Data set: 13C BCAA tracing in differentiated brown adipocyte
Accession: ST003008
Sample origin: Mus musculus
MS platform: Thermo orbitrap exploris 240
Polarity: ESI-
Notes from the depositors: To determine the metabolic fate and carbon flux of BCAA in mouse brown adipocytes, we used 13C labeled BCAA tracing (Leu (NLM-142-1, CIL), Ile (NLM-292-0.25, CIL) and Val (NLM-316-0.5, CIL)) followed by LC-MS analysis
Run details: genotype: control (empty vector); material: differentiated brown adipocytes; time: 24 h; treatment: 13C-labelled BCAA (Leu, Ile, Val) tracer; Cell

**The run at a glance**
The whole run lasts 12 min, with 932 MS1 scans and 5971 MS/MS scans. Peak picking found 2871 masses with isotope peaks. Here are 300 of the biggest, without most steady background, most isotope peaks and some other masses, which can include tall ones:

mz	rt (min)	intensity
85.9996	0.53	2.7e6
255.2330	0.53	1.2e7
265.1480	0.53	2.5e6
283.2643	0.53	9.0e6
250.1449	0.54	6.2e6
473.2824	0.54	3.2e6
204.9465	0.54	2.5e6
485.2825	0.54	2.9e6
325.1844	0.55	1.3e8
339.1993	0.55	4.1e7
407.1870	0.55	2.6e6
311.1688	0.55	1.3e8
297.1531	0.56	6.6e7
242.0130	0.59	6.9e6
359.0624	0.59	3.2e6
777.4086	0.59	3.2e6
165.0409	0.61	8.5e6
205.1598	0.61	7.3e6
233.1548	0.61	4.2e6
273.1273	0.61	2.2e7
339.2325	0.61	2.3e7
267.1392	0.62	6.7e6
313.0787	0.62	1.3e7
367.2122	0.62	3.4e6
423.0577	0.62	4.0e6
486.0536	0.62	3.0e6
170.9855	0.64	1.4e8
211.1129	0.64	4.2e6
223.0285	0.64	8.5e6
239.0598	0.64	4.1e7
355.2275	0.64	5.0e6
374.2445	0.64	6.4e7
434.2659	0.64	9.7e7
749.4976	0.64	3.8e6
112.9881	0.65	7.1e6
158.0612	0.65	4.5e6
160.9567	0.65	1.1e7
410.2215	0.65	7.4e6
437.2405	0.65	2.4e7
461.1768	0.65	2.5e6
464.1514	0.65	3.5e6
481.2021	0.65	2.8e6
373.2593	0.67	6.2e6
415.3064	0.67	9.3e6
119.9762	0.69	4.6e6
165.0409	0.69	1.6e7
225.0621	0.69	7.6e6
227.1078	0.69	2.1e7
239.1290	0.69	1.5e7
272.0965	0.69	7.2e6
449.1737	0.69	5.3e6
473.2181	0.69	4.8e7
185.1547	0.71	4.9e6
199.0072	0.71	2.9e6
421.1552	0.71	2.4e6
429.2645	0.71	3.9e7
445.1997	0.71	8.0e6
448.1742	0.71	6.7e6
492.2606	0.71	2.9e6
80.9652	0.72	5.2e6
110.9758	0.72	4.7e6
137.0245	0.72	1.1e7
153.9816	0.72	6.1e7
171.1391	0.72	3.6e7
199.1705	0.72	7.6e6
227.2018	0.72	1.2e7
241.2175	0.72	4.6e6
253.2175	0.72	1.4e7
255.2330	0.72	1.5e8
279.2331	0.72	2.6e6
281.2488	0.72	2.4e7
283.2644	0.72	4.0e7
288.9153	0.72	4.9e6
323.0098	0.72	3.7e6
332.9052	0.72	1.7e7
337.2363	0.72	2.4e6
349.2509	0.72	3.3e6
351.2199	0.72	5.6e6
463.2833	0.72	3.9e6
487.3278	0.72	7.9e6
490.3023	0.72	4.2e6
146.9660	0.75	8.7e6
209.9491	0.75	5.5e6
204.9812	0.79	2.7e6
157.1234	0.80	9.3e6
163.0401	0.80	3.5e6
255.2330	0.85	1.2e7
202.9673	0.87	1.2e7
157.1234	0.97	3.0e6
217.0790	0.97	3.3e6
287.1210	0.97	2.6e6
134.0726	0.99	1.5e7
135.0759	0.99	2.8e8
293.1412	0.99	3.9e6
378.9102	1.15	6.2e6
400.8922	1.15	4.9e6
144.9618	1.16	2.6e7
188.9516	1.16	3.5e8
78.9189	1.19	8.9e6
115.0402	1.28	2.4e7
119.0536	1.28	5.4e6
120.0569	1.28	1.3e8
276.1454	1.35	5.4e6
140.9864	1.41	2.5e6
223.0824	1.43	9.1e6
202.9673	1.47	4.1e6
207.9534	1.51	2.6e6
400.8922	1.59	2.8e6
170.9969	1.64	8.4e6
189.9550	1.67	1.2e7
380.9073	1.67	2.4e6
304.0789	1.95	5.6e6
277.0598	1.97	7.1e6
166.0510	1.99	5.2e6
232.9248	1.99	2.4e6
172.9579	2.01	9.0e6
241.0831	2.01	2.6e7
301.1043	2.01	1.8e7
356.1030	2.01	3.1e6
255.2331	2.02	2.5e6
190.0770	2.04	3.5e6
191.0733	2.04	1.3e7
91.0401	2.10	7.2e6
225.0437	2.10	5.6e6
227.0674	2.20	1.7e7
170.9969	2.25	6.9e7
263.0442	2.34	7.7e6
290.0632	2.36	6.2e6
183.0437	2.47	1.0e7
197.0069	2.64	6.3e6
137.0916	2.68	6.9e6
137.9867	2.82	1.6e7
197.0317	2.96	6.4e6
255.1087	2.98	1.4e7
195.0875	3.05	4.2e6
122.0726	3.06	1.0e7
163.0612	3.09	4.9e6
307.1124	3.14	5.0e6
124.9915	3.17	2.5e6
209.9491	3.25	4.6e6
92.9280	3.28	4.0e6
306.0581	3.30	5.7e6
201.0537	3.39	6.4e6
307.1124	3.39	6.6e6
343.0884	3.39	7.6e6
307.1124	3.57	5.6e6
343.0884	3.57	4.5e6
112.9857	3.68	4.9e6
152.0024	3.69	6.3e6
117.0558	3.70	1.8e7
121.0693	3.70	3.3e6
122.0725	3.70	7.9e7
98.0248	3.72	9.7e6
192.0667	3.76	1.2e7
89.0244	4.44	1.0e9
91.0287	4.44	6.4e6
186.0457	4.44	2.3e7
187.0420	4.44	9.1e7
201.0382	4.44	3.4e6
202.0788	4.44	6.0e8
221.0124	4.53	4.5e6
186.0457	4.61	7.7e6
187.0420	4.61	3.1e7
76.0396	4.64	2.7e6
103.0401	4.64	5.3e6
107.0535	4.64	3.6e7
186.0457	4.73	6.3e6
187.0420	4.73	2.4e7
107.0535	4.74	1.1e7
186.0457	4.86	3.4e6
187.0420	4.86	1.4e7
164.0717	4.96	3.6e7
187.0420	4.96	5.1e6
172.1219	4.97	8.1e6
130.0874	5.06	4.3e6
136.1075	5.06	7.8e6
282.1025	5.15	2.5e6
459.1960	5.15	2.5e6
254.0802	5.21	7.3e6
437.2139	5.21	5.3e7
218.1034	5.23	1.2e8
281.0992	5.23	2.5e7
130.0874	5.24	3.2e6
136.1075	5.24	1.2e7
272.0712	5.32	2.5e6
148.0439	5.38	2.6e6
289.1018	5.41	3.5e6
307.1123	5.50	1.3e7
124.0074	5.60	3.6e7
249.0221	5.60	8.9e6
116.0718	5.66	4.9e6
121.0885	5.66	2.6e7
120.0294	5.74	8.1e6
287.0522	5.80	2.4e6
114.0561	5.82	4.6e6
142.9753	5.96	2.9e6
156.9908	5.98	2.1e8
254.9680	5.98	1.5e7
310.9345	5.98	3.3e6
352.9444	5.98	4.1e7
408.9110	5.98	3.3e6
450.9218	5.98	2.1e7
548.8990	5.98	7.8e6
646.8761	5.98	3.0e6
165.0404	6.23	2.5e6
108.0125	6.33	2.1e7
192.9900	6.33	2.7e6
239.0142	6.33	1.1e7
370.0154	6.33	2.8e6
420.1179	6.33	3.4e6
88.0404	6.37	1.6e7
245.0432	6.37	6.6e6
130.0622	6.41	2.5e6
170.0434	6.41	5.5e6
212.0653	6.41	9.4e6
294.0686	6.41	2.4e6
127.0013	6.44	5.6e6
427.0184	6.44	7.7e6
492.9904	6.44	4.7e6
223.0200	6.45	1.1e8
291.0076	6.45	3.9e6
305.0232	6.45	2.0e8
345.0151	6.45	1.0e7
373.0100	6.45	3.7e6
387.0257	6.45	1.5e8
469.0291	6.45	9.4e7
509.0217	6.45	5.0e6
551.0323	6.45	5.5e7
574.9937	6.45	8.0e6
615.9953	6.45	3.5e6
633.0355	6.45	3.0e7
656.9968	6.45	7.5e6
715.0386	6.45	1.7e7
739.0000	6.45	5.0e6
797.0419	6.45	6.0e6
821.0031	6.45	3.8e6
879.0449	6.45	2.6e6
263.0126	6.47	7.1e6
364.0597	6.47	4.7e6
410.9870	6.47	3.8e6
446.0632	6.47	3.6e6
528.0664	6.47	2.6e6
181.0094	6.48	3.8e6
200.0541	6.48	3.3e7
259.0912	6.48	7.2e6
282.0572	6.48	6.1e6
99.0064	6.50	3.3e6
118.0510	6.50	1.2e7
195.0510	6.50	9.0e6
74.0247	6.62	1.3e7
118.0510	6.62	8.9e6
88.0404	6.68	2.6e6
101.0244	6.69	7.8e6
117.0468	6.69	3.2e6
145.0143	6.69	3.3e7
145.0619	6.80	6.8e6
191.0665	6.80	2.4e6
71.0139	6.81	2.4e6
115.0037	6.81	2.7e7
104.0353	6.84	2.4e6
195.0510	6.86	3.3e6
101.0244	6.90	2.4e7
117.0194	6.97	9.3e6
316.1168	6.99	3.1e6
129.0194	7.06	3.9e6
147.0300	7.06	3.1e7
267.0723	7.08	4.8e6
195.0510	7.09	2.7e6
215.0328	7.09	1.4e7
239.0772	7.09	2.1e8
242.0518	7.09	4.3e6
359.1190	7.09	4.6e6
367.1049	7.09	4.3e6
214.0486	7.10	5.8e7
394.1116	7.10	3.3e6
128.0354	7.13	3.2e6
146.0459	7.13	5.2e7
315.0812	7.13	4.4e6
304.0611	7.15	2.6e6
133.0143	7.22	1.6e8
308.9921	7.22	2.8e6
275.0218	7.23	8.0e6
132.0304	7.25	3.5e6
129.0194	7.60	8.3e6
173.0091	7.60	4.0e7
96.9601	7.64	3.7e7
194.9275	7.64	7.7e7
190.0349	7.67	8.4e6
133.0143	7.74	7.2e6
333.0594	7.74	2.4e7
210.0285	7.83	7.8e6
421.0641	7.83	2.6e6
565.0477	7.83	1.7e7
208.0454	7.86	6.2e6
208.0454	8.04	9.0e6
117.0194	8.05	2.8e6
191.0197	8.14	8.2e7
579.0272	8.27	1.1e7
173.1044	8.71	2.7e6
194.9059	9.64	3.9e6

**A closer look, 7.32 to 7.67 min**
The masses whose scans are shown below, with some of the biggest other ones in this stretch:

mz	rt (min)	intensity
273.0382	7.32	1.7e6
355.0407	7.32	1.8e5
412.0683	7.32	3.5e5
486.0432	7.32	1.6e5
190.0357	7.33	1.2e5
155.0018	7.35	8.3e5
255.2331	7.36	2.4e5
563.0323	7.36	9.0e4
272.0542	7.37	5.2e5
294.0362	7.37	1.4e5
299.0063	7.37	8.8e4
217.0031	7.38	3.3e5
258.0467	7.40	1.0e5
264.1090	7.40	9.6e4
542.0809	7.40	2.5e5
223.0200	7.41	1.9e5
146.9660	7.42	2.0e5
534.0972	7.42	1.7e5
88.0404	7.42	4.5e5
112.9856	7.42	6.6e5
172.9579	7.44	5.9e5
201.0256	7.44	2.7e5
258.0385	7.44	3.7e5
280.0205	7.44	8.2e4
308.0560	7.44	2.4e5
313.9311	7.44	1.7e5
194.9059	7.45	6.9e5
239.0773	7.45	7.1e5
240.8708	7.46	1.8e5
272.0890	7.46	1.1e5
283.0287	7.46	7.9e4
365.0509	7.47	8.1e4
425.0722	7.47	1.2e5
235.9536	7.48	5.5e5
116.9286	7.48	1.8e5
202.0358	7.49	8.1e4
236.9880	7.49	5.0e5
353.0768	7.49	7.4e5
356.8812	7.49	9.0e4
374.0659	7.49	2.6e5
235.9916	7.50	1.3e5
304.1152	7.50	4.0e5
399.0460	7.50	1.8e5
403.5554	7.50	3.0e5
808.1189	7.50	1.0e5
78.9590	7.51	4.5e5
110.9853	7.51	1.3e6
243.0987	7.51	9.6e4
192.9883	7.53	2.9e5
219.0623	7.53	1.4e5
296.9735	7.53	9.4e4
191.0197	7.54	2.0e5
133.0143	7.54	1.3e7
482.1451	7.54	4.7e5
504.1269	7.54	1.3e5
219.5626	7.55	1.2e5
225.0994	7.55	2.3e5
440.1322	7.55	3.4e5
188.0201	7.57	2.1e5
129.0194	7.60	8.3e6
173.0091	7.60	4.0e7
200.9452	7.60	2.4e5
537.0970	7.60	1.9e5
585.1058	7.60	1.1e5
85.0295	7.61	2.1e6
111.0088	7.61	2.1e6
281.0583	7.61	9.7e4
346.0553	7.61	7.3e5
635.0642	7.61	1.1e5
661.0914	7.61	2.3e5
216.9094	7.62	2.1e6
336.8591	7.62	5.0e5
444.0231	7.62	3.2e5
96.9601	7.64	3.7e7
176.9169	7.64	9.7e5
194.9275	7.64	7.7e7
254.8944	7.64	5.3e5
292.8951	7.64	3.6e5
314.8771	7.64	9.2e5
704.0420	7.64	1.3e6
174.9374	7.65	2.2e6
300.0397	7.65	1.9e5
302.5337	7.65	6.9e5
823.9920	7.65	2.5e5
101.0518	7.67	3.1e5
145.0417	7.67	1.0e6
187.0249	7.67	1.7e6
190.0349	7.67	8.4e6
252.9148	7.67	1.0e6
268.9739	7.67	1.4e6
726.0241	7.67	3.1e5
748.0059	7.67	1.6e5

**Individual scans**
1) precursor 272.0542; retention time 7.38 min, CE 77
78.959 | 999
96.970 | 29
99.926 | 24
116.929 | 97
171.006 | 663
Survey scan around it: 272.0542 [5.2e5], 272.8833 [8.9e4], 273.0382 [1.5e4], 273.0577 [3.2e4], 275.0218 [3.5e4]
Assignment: C7H15NO8P-; most likely C7H16NO8P as [M-H]-. No structure assigned.
Peak formulas, by exact mass:
  78.959 O3P- loss of C7H15NO5
  171.006 C3H8O6P- loss of C4H7NO2

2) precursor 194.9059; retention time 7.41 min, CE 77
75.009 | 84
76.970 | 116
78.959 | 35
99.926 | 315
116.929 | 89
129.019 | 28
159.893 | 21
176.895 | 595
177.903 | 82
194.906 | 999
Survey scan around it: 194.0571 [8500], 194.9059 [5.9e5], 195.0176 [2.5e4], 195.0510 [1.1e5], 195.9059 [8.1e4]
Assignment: Likely inorganic or metal-containing ion.

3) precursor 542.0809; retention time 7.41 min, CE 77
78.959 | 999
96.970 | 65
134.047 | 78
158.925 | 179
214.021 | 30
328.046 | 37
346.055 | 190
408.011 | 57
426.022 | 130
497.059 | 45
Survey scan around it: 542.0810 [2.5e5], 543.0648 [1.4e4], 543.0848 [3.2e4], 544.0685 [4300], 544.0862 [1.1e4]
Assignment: C14H22N7O12P2-; most likely C14H23N7O12P2 as [M-H]-. No structure assigned.
Peak formulas, by exact mass:
  78.959 O3P-
  96.970 H2O4P-
  134.047 C5H4N5-
  497.059 C13H19N6O11P2- loss of CH3NO

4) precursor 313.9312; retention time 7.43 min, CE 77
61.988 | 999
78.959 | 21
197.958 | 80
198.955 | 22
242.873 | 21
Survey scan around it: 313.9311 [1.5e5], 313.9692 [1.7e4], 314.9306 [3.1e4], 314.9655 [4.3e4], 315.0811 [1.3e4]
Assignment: Candidate ion formulas, none certain: C5H5N3O7PS2-, score 0.14.

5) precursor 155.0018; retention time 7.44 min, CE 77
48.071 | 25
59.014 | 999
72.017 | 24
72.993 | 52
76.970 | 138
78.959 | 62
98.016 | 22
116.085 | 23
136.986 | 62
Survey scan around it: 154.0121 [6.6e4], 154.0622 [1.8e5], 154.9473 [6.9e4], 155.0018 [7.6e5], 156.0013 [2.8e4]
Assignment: Likely inorganic or metal-containing ion. This scan alone may not settle the call.

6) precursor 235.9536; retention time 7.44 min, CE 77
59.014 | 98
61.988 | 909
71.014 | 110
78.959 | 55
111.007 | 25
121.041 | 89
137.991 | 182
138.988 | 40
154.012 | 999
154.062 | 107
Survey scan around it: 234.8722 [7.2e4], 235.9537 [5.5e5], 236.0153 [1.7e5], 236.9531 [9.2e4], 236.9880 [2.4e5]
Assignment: Unknown.

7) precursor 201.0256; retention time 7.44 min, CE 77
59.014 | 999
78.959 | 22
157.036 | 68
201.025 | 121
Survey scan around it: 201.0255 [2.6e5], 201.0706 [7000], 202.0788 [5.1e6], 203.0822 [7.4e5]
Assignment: Candidate ion formulas, none certain: C5H13O4S2-, score 0.12.

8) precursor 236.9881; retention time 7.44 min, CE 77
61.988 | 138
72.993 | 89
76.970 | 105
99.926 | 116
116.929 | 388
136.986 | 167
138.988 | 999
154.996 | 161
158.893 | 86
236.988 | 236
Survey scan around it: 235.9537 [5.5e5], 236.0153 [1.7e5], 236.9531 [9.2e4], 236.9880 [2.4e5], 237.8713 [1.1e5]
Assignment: Likely inorganic or metal-containing ion. The spectrum may be mixed.

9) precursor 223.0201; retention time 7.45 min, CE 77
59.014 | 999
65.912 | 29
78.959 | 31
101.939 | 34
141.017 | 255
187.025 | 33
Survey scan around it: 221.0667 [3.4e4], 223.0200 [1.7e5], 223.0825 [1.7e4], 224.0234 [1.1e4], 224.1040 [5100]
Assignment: Likely salt cluster ion: C6H9O6Na2-. This scan alone may not settle the call.

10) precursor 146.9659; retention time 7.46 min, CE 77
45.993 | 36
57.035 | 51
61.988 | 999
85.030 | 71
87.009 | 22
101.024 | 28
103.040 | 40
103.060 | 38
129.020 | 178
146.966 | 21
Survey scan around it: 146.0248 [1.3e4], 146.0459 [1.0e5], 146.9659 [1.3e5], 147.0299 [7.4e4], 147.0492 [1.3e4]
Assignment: Not annotated.

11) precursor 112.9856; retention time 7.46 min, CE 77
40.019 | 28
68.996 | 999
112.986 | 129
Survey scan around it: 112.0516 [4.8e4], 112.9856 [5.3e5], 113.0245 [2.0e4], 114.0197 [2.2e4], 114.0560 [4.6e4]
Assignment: Likely Trifluoroacetic acid, O=C(O)C(F)(F)F (C2HF3O2, [M-H]-). Class: Carboxylic acids and derivatives.
Chance of each structure for C2HF3O2 [M-H]-:
  Trifluoroacetic acid, O=C(O)C(F)(F)F (82%)
  not listed (18%)
Peak formulas, by exact mass:
  68.996 CF3- loss of CO2
  112.986 precursor

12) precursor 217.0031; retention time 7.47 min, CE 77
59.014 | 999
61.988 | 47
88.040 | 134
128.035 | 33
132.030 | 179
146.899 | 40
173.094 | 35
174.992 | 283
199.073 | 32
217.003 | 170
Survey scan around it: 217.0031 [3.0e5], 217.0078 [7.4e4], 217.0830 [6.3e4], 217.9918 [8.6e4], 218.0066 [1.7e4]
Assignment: Mass differences fit C2H2O to 174.992. Fragments with one fitting formula: 59.014 C2H3O2-.

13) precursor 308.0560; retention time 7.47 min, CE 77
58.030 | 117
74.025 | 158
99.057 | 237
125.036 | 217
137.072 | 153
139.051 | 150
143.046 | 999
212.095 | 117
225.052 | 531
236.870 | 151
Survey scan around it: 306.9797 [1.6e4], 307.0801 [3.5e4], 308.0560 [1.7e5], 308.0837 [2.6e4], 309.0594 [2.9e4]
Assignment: The ion is best explained as C9H14N3O7S-.
Peak formulas, by exact mass:
  58.030 C2H4NO-
  74.025 C2H4NO2-
  99.057 C4H7N2O-
  125.036 C5H5N2O2- loss of C4H9NO5S
  137.072 C7H9N2O- loss of C2H5NO6S
  139.051 C6H7N2O2- loss of C3H7NO5S
  143.046 C5H7N2O3- loss of C4H7NO4S
  225.052 C9H9N2O5-

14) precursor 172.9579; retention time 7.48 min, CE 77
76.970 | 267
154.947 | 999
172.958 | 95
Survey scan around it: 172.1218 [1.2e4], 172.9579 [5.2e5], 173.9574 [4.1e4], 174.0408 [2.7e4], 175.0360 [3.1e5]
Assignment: Likely inorganic or metal-containing ion.

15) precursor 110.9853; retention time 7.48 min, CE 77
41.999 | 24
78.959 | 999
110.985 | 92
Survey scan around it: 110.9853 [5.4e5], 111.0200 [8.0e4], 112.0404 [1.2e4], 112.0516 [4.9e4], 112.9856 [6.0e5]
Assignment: Likely Methyl dihydrogen phosphate, COP(=O)(O)O (CH5O4P, [M-H]-).
Chance of each structure for CH5O4P [M-H]-:
  Methyl dihydrogen phosphate, COP(=O)(O)O (80%)
  not listed (20%)
Peak formulas, by exact mass:
  78.959 O3P- metaphosphate
  110.985 precursor

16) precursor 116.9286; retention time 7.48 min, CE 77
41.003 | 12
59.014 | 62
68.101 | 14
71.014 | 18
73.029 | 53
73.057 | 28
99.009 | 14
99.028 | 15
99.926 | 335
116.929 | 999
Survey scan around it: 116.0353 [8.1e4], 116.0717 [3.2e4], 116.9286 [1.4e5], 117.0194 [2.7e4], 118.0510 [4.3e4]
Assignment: Unknown.

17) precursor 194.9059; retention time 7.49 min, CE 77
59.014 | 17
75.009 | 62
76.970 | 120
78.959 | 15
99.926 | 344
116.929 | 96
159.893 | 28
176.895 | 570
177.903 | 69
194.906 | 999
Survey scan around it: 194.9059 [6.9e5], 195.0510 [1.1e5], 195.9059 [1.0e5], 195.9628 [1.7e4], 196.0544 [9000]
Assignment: Likely inorganic or metal-containing ion.

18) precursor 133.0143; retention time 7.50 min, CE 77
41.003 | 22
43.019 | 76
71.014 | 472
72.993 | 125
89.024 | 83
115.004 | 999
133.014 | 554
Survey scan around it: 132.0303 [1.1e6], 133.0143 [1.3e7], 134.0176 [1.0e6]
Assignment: The ion is C4H5O5-. May be an in-source fragment.
Peak formulas, by exact mass:
  43.019 C2H3O- loss of C2H2O4
  71.014 C3H3O2- loss of CH2O3
  72.993 C2HO3- loss of C2H4O2
  89.024 C3H5O3- loss of CO2
  115.004 C4H3O4- loss of H2O
  133.014 precursor

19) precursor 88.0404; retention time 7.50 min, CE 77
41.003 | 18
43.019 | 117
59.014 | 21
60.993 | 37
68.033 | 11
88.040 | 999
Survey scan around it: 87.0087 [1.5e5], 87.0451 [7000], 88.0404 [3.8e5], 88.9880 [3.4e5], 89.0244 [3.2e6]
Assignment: The ion is C3H6NO2-. May be an in-source fragment.
Peak formulas, by exact mass:
  41.003 C2HO- loss of CH5NO
  43.019 C2H3O- loss of CH3NO
  59.014 C2H3O2- loss of CH3N
  88.040 precursor

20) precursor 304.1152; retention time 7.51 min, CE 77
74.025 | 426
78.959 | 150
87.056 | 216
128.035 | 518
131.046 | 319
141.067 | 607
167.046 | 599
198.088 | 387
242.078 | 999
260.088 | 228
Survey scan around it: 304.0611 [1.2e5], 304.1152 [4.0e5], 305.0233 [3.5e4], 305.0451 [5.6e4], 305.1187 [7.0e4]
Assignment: C11H18N3O7-; most likely C11H19N3O7 as [M-H]-. No structure assigned.
Chance of each structure for C11H19N3O7 [M-H]-:
  Glu-Thr-Gly, CC(O)C(NC(=O)C(N)CCC(=O)O)C(=O)NCC(=O)O (20%)
  gamma-Glu-Thr-Gly, CC(O)C(NC(=O)CCC(N)C(=O)O)C(=O)NCC(=O)O (9%)
  not listed (71%)
Peak formulas, by exact mass:
  74.025 C2H4NO2-
  87.056 C3H7N2O-
  128.035 C5H6NO3- loss of C6H12N2O4
  131.046 C4H7N2O3- loss of C7H11NO4
  141.067 C6H9N2O2- loss of C5H9NO5
  167.046 C7H7N2O3- loss of C4H11NO4
  198.088 C8H12N3O3- loss of C3H6O4
  242.078 C9H12N3O5- loss of C2H6O2
  260.088 C9H14N3O6- loss of C2H4O

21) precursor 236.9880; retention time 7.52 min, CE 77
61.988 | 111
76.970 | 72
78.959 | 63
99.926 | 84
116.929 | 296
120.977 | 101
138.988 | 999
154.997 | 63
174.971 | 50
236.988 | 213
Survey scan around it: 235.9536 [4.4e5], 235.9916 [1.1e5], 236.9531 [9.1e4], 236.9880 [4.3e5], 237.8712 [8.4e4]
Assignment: Likely inorganic or metal-containing ion.

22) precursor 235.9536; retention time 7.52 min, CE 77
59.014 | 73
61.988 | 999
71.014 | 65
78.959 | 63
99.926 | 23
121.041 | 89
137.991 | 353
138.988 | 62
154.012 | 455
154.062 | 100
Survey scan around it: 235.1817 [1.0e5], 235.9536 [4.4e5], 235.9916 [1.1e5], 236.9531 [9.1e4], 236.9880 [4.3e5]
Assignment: No annotation.

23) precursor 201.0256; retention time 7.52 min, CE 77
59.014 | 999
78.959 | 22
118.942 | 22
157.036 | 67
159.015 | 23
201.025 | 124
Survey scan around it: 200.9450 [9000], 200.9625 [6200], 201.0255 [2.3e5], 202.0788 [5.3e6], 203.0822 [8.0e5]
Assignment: Candidate ion formulas, none certain: C5H13O4S2-, score 0.10.

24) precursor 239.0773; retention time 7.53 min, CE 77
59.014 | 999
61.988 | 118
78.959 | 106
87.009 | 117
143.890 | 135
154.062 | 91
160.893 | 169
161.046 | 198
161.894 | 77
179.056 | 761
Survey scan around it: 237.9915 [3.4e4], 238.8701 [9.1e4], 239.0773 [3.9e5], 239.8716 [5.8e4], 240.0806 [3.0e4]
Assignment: The ion is C8H15O8-.
Peak formulas, by exact mass:
  59.014 C2H3O2- loss of C6H12O6
  87.009 C3H3O3- loss of C5H12O5
  161.046 C6H9O5- loss of C2H6O3
  179.056 C6H11O6- loss of C2H4O2

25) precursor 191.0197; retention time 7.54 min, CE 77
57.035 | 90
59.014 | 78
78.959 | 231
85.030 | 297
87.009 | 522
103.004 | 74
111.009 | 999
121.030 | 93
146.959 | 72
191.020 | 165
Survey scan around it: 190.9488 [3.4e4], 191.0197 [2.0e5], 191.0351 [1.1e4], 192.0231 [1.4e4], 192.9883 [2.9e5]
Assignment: [M-H]- of Citric acid (C6H8O7); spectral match. O=C(O)CC(O)(CC(=O)O)C(=O)O.
Peak formulas, by exact mass:
  57.035 C3H5O- loss of C3H2O6
  59.014 C2H3O2- acetate or sugar cross-ring ion
  85.030 C4H5O2- loss of C2H2O5
  87.009 C3H3O3- loss of C3H4O4
  111.009 C5H3O3- loss of CH4O4
  191.020 precursor

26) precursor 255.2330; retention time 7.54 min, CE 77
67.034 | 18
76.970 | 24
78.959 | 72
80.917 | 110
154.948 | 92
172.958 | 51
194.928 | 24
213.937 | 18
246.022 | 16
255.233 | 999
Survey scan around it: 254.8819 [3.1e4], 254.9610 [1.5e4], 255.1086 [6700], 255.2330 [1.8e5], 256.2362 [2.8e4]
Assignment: The ion is C16H31O2-.

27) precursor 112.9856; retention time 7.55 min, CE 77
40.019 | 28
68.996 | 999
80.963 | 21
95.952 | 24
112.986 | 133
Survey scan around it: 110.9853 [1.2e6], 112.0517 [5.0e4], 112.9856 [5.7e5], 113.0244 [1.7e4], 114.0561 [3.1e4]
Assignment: Likely Trifluoroacetic acid, O=C(O)C(F)(F)F (C2HF3O2, [M-H]-). Class: Carboxylic acids and derivatives.
Chance of each structure for C2HF3O2 [M-H]-:
  Trifluoroacetic acid, O=C(O)C(F)(F)F (82%)
  not listed (18%)
Peak formulas, by exact mass:
  68.996 CF3- loss of CO2
  112.986 precursor

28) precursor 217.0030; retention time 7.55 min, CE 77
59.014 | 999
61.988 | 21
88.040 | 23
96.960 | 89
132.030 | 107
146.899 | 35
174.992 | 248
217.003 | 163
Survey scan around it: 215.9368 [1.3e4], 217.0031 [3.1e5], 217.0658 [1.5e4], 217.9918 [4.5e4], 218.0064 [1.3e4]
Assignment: Mass differences fit C2H2O to 174.992. Fragments with one fitting formula: 59.014 C2H3O2-. Candidate ion formulas, none certain: C4H11O6P2-, score 0.16.

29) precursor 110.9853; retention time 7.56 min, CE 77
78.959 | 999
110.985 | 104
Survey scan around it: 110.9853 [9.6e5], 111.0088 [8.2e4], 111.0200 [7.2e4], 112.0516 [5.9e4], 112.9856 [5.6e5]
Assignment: Likely Methyl dihydrogen phosphate, COP(=O)(O)O (CH5O4P, [M-H]-).
Chance of each structure for CH5O4P [M-H]-:
  Methyl dihydrogen phosphate, COP(=O)(O)O (80%)
  not listed (20%)
Peak formulas, by exact mass:
  78.959 O3P- metaphosphate
  110.985 precursor

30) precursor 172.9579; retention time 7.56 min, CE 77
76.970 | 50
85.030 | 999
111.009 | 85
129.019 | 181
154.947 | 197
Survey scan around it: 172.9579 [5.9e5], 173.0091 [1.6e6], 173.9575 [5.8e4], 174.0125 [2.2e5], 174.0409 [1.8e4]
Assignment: No annotation. The spectrum may be mixed.

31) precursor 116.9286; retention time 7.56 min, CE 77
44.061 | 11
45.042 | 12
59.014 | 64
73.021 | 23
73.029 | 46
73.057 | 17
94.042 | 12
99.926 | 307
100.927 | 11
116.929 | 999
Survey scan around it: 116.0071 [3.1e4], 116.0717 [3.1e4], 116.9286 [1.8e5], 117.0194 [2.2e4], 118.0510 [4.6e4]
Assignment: Unassigned.

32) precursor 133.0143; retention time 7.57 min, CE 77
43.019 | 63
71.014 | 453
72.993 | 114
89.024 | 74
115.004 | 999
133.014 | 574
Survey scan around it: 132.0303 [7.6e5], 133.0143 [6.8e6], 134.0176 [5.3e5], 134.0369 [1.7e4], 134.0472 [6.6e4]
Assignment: C4H6O5, seen as [M-H]-. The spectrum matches Malic acid, O=C(O)CC(O)C(=O)O (MSI level 2).
Peak formulas, by exact mass:
  43.019 C2H3O- loss of C2H2O4
  71.014 C3H3O2- loss of CH2O3
  72.993 C2HO3- loss of C2H4O2
  89.024 C3H5O3- loss of CO2
  115.004 C4H3O4- loss of H2O
  133.014 precursor

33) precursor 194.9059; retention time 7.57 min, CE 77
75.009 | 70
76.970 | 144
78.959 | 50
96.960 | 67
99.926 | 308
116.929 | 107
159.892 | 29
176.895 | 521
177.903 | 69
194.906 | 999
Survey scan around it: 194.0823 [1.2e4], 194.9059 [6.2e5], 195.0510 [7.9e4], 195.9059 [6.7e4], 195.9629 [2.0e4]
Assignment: Likely inorganic or metal-containing ion.

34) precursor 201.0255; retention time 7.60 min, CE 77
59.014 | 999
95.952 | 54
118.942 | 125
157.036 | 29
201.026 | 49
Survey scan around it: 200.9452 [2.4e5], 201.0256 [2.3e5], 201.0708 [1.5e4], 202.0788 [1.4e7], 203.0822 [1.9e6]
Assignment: Candidate ion formulas, none certain: C5H13O4S2-, score 0.14. The spectrum may be mixed.

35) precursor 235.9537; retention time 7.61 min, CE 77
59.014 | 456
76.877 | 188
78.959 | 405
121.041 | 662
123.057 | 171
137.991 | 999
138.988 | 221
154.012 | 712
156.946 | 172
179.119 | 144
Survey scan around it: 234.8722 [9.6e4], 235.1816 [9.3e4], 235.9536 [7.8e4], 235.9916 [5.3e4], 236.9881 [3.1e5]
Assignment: Not annotated. The spectrum may be mixed.

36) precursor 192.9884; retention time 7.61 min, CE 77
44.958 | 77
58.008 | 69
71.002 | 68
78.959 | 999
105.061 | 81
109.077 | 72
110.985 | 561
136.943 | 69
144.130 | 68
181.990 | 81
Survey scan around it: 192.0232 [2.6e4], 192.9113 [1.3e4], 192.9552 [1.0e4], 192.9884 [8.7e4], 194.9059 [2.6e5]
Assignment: Elutes with scan 15, and the two masses fit one molecule, CH5O4P, as [M-H]- there and [M-H+CH3COONa]- here. That would make the ion C3H7NaO6P-.
Peak formulas, by exact mass:
  78.959 O3P- loss of C3H7NaO3
  110.985 CH4O4P- loss of C2H3NaO2

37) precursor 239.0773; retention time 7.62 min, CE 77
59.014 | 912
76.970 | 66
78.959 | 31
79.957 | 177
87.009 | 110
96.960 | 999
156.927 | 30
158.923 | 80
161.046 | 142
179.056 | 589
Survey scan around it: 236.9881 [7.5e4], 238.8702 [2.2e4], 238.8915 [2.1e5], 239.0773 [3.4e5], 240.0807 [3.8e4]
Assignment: The ion is C8H15O8-.
Peak formulas, by exact mass:
  59.014 C2H3O2- loss of C6H12O6
  87.009 C3H3O3- loss of C5H12O5
  161.046 C6H9O5- loss of C2H6O3
  179.056 C6H11O6- loss of C2H4O2

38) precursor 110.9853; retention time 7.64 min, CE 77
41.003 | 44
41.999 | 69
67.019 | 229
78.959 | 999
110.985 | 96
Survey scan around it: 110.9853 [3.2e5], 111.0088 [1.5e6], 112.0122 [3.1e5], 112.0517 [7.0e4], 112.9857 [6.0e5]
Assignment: The ion is CH4O4P-. Another ion of the same compound would help confirm this.
Peak formulas, by exact mass:
  78.959 O3P- loss of CH4O
  110.985 precursor

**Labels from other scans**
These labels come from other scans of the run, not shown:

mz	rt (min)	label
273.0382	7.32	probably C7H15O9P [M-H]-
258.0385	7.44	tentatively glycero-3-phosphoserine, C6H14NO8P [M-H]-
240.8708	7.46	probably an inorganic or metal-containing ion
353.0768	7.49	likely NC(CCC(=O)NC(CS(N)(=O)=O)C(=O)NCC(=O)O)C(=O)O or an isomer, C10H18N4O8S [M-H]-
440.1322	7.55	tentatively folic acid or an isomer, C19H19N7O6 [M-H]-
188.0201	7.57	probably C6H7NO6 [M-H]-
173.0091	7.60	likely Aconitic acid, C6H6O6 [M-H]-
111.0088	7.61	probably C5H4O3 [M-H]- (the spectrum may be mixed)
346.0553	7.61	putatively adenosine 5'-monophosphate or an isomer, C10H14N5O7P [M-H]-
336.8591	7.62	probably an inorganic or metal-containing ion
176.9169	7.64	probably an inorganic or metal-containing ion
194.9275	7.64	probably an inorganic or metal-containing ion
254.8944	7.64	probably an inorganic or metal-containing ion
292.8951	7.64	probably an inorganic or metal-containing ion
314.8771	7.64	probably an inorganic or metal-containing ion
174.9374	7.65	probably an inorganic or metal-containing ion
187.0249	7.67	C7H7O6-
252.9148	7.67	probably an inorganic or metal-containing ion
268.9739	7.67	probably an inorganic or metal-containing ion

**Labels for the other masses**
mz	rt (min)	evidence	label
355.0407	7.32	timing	probably [M-H+CH3COONa]- of the molecule that gives 273.0382 (C7H15O9P)
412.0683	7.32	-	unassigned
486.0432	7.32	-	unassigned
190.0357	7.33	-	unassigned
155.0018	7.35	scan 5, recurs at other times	probably an inorganic or metal-containing ion (perhaps background, or a peak's tail)
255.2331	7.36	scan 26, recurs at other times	probably C16H31O2- (perhaps background, or a peak's tail)
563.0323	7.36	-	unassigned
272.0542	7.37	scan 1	probably C7H16NO8P [M-H]-
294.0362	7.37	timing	probably [M+Na-2H]- of the molecule that gives 272.0542 (C7H16NO8P)
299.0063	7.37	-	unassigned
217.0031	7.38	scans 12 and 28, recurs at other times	unassigned (perhaps background, or a peak's tail)
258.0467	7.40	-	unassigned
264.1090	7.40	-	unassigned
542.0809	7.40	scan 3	probably C14H23N7O12P2 [M-H]-
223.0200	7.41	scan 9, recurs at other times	probably a salt cluster ion (perhaps background, or a peak's tail)
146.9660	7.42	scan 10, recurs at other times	unassigned (perhaps background, or a peak's tail)
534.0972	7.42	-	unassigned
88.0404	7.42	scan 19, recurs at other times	C3H6NO2- (perhaps background, or a peak's tail)
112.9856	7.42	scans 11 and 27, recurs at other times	likely Trifluoroacetic acid, C2HF3O2 [M-H]-, usually a lab contaminant (perhaps background, or a peak's tail)
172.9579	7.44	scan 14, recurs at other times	probably an inorganic or metal-containing ion (perhaps background, or a peak's tail)
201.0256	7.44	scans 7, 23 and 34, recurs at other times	unassigned (perhaps background, or a peak's tail)
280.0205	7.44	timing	probably [M+Na-2H]- of the molecule that gives 258.0385 (tentatively glycero-3-phosphoserine)
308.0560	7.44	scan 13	C9H14N3O7S-
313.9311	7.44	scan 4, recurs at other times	unassigned (perhaps background, or a peak's tail)
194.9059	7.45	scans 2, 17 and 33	probably an inorganic or metal-containing ion
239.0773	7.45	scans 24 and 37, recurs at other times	C8H15O8- (perhaps background, or a peak's tail)
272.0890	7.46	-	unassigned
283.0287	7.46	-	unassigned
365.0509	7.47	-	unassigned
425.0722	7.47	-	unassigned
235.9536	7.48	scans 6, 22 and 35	unassigned
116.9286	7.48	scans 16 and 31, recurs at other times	unassigned (perhaps background, or a peak's tail)
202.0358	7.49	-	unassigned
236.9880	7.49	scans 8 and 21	probably an inorganic or metal-containing ion
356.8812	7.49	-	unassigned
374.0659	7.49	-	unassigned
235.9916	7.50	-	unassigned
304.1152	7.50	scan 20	probably C11H19N3O7 [M-H]-
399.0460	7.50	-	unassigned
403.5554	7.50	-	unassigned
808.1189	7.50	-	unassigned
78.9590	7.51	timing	probably an in-source fragment of the molecule that gives 110.9853 (likely Methyl dihydrogen phosphate)
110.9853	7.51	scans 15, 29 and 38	likely Methyl dihydrogen phosphate, CH5O4P [M-H]-
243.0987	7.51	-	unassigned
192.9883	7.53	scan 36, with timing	probably [M-H+CH3COONa]- of the molecule that gives 110.9853 (likely Methyl dihydrogen phosphate)
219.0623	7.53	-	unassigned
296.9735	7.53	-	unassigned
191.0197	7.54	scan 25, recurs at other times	putatively Citric acid, C6H8O7 [M-H]- (perhaps background, or a peak's tail)
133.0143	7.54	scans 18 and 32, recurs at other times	putatively Malic acid, C4H6O5 [M-H]- (perhaps background, or a peak's tail)
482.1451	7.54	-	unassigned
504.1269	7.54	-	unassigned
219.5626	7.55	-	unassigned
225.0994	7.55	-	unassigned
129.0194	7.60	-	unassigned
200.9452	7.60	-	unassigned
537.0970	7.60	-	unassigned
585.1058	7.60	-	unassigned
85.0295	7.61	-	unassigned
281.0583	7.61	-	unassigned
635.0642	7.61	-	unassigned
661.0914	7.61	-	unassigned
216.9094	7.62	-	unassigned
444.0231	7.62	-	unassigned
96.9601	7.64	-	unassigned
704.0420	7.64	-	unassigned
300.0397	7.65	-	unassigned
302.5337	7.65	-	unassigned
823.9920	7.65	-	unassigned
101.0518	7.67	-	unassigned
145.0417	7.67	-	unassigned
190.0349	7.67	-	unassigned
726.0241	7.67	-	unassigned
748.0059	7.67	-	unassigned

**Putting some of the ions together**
- At 7.32 min, 2 masses probably come from one molecule, C7H15O9P: 273.0382 [M-H]- and 355.0407 [M-H+CH3COONa]-.
- At 7.37 min, 2 masses probably come from one molecule, C7H16NO8P: 272.0542 [M-H]- and 294.0362 [M+Na-2H]-.
- At 7.44 min, 2 masses probably come from one molecule, tentatively glycero-3-phosphoserine (C6H14NO8P): 258.0385 [M-H]- and 280.0205 [M+Na-2H]-.
- At 7.51 min, 3 masses probably come from one molecule, likely Methyl dihydrogen phosphate (CH5O4P): 110.9853 [M-H]-, 192.9883 [M-H+CH3COONa]- and 78.9590 fragment.